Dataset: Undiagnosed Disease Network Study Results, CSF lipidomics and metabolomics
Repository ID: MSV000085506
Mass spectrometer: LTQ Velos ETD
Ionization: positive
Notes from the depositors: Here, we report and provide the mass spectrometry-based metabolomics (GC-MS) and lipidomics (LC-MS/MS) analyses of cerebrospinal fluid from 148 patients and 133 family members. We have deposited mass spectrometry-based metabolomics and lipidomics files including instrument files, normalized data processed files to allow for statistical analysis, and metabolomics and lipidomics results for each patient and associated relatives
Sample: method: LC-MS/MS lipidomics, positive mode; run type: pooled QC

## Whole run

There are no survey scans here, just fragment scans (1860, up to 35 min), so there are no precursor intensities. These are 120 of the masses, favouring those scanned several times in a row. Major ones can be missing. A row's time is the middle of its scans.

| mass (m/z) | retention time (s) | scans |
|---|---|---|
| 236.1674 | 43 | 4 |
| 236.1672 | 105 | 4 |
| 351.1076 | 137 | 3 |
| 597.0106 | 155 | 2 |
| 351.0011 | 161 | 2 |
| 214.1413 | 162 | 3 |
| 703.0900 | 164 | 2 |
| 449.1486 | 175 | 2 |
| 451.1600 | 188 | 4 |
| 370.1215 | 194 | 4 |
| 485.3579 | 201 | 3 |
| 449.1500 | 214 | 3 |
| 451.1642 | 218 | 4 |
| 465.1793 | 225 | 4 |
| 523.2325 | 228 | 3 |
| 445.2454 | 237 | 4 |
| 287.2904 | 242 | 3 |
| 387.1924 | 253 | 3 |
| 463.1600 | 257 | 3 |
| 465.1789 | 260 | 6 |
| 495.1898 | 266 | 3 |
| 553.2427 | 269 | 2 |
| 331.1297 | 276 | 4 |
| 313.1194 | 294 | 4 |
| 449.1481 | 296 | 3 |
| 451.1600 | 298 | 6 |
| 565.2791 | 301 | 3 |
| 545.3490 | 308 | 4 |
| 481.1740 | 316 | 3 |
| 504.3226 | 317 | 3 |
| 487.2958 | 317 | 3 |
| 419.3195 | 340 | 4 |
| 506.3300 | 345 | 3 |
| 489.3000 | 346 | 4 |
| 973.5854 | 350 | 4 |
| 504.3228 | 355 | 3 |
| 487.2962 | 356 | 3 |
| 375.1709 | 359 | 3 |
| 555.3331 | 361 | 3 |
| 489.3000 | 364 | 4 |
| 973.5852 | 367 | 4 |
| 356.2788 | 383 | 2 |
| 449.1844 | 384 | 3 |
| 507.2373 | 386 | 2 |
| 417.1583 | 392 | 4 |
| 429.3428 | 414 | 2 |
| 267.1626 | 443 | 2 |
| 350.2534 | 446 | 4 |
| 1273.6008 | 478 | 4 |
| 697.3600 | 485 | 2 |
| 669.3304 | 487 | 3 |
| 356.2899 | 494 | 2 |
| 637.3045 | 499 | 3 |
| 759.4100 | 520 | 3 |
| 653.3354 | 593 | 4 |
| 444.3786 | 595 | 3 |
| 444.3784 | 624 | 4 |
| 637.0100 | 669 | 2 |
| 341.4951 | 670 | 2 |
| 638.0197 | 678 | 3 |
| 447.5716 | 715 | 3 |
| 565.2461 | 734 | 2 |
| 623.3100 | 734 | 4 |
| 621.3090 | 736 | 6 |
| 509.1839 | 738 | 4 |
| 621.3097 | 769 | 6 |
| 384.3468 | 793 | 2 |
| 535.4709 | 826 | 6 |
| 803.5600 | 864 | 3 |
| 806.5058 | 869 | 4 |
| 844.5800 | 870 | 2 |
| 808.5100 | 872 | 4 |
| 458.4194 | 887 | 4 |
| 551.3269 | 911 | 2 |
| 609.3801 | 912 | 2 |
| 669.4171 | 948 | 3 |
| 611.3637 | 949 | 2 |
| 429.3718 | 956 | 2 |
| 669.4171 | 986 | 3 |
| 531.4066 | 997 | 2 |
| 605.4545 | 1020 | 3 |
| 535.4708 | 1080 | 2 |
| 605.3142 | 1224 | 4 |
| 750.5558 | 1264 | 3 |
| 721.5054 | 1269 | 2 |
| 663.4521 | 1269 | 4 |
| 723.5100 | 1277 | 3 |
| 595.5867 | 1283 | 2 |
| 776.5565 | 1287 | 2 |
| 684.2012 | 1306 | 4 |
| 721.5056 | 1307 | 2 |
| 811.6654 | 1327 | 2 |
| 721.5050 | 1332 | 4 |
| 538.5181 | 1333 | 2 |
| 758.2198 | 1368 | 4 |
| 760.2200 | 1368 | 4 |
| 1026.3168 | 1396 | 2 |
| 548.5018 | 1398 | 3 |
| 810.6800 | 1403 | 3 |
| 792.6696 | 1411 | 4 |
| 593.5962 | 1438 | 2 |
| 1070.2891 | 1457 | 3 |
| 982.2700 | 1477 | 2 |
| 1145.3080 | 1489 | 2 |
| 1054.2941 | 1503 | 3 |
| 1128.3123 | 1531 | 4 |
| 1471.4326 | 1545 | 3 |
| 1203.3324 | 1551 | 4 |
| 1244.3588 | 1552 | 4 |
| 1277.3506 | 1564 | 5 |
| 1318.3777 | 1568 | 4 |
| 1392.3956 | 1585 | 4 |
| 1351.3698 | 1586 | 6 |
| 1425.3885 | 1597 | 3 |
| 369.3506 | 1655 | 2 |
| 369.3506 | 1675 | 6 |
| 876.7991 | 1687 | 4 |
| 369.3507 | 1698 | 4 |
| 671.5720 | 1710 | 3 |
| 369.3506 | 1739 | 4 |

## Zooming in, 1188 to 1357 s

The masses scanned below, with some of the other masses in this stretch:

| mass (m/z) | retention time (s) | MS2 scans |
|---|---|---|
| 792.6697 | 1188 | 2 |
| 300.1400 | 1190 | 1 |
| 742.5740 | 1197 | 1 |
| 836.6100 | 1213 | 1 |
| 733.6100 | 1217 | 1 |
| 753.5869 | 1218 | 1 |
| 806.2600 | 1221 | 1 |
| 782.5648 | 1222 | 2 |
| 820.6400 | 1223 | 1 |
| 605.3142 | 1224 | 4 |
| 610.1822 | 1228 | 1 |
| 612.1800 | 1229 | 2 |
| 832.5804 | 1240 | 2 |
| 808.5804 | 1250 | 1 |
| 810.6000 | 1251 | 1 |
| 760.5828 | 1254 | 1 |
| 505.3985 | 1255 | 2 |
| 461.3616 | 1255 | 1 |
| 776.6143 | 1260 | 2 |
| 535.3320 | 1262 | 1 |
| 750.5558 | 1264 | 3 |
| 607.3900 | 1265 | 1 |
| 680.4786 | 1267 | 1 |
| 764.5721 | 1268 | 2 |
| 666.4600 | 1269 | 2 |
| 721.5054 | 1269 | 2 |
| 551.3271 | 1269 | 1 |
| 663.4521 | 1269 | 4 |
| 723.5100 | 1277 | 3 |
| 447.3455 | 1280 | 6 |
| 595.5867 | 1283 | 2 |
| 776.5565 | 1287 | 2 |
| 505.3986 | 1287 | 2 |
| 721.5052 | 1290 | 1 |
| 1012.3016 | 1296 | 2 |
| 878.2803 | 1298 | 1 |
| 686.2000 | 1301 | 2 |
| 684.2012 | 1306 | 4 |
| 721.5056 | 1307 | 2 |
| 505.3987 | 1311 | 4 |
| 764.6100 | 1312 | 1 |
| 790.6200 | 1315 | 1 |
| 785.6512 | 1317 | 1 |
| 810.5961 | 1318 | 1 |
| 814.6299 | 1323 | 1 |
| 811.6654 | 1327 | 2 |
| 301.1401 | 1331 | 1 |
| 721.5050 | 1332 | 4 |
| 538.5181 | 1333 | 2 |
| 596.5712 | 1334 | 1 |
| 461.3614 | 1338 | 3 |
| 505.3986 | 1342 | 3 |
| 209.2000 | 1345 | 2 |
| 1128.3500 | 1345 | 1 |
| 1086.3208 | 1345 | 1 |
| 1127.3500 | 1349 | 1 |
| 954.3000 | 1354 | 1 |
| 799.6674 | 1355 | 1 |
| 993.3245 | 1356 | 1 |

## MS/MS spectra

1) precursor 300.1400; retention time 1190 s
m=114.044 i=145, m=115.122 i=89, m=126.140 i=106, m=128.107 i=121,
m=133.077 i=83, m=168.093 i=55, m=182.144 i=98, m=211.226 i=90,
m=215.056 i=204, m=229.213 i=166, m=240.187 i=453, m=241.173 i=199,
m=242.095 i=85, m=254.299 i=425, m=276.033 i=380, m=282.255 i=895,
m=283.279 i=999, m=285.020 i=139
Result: Fragments with one fitting formula: 128.107 C7H14NO+. No formula scored well. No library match.

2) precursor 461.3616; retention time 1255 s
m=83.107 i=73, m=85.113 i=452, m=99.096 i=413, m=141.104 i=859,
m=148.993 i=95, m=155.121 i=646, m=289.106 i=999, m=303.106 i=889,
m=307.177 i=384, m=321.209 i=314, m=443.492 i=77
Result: Composition C29H49O4+; not identified further. A better scan would help confirm this. Much of the strong signal is not assigned to this ion.

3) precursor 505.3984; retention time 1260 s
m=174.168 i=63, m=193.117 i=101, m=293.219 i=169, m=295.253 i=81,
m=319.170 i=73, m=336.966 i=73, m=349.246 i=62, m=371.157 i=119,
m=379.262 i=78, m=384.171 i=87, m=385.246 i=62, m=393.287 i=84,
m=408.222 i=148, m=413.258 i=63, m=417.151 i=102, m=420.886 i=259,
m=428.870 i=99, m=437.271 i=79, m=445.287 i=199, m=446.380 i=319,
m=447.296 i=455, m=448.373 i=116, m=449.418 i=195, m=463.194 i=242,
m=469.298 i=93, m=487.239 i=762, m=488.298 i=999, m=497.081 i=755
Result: Ion formula probably C30H53N2O4+. A better scan would help confirm this.

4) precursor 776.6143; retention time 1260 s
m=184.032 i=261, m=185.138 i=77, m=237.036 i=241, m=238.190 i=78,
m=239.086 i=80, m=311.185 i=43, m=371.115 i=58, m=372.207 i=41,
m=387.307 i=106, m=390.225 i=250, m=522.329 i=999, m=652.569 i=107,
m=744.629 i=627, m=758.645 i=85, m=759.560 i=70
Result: Ion formula probably C43H87NO8P+.

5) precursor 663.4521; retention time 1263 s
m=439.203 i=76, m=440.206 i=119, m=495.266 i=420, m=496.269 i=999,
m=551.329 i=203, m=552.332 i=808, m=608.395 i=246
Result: Likely Tris(2,4-di-tert-butylphenyl)phosphate, CC(C)(C)c1ccc(OP(=O)(Oc2ccc(C(C)(C)C)cc2C(C)(C)C)Oc2ccc(C(C)(C)C)cc2C(C)(C)C)c(C(C)(C)C)c1 (C42H63O4P, [M+H]+).

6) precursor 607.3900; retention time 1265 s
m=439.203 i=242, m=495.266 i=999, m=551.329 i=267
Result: Likely formula C38H55O4P ([M+H]+, ion C38H56O4P+).
Peak assignments: 439.203 C26H32O4P+; 495.266 C30H40O4P+; 551.329 C34H48O4P+ (C4H8 lost)
Possible structures for C38H55O4P [M+H]+ (probability): CC(C)(C)c1ccc(OP(=O)(Oc2ccc(C(C)(C)C)cc2C(C)(C)C)Oc2ccc(C(C)(C)C)cc2C(C)(C)C)cc1 (in silico): 0.16; (2-tert-butylphenyl) bis(2,4-ditert-butylphenyl) phosphate, CC(C)(C)c1ccc(OP(=O)(Oc2ccccc2C(C)(C)C)Oc2ccc(C(C)(C)C)cc2C(C)(C)C)c(C(C)(C)C)c1: 0.04; other: 0.80

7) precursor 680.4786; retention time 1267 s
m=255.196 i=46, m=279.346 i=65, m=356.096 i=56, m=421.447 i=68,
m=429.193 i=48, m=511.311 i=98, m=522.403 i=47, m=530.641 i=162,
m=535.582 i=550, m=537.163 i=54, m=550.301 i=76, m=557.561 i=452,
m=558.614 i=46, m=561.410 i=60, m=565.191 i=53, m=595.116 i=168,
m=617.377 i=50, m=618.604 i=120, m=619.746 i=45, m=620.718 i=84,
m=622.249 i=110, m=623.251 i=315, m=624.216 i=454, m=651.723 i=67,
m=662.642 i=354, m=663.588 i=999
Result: Ion formula probably C42H67NO4P+. Another ion of the same compound would help confirm this. Much of the strong signal is not assigned to this ion.

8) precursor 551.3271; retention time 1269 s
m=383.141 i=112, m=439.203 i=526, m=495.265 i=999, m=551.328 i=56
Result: Likely formula C34H47O4P ([M+H]+, ion C34H48O4P+).
Peak assignments: 383.141 C22H24O4P+; 439.203 C26H32O4P+; 495.265 C30H40O4P+ (C4H8 lost); 551.328 C34H48O4P+ (precursor)
Possible structures for C34H47O4P [M+H]+ (probability): bis(2,4-ditert-butylphenyl) phenyl phosphate, CC(C)(C)c1ccc(OP(=O)(Oc2ccccc2)Oc2ccc(C(C)(C)C)cc2C(C)(C)C)c(C(C)(C)C)c1: 0.28; CC(C)(C)c1ccc(OP(=O)(Oc2ccc(C(C)(C)C)cc2)Oc2ccc(C(C)(C)C)cc2C(C)(C)C)cc1 (in silico): 0.03; other: 0.69

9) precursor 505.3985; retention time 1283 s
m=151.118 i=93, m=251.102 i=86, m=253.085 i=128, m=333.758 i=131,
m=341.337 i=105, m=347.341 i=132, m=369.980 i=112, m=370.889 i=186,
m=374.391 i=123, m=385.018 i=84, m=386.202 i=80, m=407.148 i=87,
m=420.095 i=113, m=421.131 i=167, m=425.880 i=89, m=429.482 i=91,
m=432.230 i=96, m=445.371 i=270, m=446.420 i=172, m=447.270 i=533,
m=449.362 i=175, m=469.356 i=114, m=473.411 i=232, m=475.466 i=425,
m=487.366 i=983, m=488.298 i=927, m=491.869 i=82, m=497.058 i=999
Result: Ion formula probably C30H53N2O4+. A better scan would help confirm this.

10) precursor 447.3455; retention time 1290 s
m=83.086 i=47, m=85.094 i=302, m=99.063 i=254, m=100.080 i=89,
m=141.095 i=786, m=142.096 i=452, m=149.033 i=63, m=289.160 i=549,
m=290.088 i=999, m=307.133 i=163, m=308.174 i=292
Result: Ion formula probably C28H47O4+. Much of the strong signal is not assigned to this ion.

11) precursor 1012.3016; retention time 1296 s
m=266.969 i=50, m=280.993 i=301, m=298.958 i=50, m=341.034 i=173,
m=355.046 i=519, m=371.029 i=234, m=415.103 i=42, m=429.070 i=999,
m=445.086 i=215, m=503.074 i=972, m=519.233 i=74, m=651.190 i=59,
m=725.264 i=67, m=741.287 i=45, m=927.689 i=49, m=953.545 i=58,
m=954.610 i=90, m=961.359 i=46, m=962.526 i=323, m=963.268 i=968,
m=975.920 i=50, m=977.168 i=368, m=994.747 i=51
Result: Likely siloxane background ion. A better scan would help confirm this.

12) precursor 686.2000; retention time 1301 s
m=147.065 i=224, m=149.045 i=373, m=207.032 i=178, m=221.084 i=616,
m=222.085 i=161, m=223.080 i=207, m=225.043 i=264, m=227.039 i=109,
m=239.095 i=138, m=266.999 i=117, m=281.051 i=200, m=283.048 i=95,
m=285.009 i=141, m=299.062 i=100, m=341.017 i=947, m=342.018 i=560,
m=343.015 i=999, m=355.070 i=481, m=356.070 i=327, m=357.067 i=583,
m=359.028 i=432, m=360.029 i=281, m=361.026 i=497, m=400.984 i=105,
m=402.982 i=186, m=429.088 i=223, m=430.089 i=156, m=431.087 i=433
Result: Fragments with one fitting formula: 149.045 C5H9O5+, 147.065 C6H11O4+. No formula scored well. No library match.

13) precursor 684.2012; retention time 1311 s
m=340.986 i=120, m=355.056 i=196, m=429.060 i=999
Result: Likely siloxane background ion. A better scan would help confirm this.

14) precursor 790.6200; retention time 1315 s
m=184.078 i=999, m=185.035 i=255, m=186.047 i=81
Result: Ion formula probably C47H84NO8+. A better scan would help confirm this.

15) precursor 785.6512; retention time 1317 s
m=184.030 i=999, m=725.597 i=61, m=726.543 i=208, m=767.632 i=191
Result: Composition C45H90N2O6P+; not identified further. A better scan would help confirm this.

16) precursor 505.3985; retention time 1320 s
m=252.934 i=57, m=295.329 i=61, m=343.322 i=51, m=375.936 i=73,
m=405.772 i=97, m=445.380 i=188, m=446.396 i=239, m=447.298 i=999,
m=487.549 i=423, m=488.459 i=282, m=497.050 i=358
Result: Ion formula probably C30H53N2O4+. A better scan would help confirm this.

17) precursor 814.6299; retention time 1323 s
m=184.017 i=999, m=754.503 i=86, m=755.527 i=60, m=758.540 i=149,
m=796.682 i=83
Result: Composition C46H89NO8P+; not identified further. A better scan would help confirm this.

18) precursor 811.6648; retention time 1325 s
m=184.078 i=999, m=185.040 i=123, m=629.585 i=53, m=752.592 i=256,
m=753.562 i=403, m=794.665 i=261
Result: Ion formula probably C47H92N2O6P+. A better scan would help confirm this. Much of the strong signal is not assigned to this ion.

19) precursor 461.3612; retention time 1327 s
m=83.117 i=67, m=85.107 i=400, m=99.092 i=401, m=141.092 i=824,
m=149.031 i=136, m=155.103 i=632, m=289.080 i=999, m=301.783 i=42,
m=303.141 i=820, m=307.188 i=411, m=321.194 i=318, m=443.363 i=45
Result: Composition C29H49O4+; not identified further. A better scan would help confirm this. Much of the strong signal is not assigned to this ion.

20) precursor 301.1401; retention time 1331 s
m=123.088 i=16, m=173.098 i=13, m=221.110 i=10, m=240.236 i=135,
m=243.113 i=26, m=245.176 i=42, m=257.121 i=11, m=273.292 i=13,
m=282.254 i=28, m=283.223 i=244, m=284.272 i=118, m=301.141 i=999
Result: Ion formula probably C16H22NaO4+. A better scan would help confirm this.

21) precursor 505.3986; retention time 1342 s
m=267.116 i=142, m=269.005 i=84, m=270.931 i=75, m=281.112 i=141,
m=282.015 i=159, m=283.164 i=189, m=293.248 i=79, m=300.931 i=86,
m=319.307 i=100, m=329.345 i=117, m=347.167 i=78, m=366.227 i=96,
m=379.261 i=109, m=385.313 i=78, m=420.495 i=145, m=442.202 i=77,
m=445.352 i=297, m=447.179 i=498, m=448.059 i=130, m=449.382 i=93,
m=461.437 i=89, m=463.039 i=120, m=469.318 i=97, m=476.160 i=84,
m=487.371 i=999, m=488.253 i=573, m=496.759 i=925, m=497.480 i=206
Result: Ion formula probably C30H53N2O4+. A better scan would help confirm this.

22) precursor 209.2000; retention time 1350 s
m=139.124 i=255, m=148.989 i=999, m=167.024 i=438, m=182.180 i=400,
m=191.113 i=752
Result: Ion formula probably C13H25N2+. A better scan would help confirm this. Much of the strong signal is not assigned to this ion.

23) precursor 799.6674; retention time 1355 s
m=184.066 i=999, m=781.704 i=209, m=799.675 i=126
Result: Probably SM 41:2;O2, C46H91N2O6P, as [M+H]+. A better scan would help confirm this.

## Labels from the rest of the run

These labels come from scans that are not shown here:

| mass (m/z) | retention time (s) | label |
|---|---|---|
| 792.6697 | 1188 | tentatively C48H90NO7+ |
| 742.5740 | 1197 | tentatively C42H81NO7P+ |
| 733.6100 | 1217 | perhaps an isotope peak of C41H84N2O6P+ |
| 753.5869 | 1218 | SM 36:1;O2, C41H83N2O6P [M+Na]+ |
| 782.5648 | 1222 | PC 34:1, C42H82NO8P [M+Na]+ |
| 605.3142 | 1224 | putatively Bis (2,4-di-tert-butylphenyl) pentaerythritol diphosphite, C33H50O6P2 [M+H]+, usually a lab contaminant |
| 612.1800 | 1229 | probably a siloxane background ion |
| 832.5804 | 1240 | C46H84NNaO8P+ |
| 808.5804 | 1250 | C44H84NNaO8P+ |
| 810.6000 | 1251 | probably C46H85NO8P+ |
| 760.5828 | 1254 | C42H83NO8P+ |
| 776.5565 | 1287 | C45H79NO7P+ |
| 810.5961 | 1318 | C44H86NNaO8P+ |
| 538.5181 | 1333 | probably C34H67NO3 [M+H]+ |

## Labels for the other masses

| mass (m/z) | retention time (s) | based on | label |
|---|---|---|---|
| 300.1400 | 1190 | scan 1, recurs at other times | not assigned (perhaps background, or a peak's tail) |
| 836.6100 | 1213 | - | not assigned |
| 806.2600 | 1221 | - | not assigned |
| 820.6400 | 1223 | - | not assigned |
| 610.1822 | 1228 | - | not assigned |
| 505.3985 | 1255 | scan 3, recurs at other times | tentatively C30H53N2O4+ (perhaps background, or a peak's tail) |
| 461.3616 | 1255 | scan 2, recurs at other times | probably C29H49O4+ (the spectrum may be mixed) (perhaps background, or a peak's tail) |
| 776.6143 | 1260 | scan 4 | tentatively C43H87NO8P+ |
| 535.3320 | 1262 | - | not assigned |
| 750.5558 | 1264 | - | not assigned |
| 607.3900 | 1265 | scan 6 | probably C38H55O4P [M+H]+ |
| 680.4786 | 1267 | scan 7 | tentatively C42H67NO4P+ (the spectrum may be mixed) |
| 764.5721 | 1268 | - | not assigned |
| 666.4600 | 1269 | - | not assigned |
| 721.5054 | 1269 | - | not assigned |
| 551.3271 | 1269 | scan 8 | probably C34H47O4P [M+H]+ |
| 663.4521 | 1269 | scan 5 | likely Tris(2,4-di-tert-butylphenyl)phosphate, C42H63O4P [M+H]+, usually a lab contaminant |
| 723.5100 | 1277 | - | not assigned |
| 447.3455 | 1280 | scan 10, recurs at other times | tentatively C28H47O4+ (the spectrum may be mixed) (perhaps background, or a peak's tail) |
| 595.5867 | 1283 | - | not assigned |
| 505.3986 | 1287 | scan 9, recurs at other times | tentatively C30H53N2O4+ (perhaps background, or a peak's tail) |
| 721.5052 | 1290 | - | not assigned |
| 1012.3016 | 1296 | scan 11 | probably a siloxane background ion |
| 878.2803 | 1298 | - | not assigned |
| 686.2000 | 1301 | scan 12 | not assigned |
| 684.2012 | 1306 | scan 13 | probably a siloxane background ion |
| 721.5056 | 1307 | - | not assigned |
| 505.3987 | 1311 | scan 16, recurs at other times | tentatively C30H53N2O4+ (perhaps background, or a peak's tail) |
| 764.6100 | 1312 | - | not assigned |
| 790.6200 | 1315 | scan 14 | tentatively C47H84NO8+ |
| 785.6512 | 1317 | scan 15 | probably C45H90N2O6P+ |
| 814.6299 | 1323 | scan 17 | probably C46H89NO8P+ |
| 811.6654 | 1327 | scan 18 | tentatively C47H92N2O6P+ (the spectrum may be mixed) |
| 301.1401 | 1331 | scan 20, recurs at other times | tentatively C16H22NaO4+ (perhaps background, or a peak's tail) |
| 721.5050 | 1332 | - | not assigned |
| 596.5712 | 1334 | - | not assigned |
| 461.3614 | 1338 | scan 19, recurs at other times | probably C29H49O4+ (the spectrum may be mixed) (perhaps background, or a peak's tail) |
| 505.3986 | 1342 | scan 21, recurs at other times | tentatively C30H53N2O4+ (perhaps background, or a peak's tail) |
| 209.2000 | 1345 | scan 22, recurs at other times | tentatively C13H25N2+ (the spectrum may be mixed) (perhaps background, or a peak's tail) |
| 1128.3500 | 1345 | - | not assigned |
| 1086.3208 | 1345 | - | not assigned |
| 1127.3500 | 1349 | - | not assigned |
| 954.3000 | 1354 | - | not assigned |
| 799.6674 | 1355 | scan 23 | likely SM 41:2;O2, C46H91N2O6P [M+H]+ |
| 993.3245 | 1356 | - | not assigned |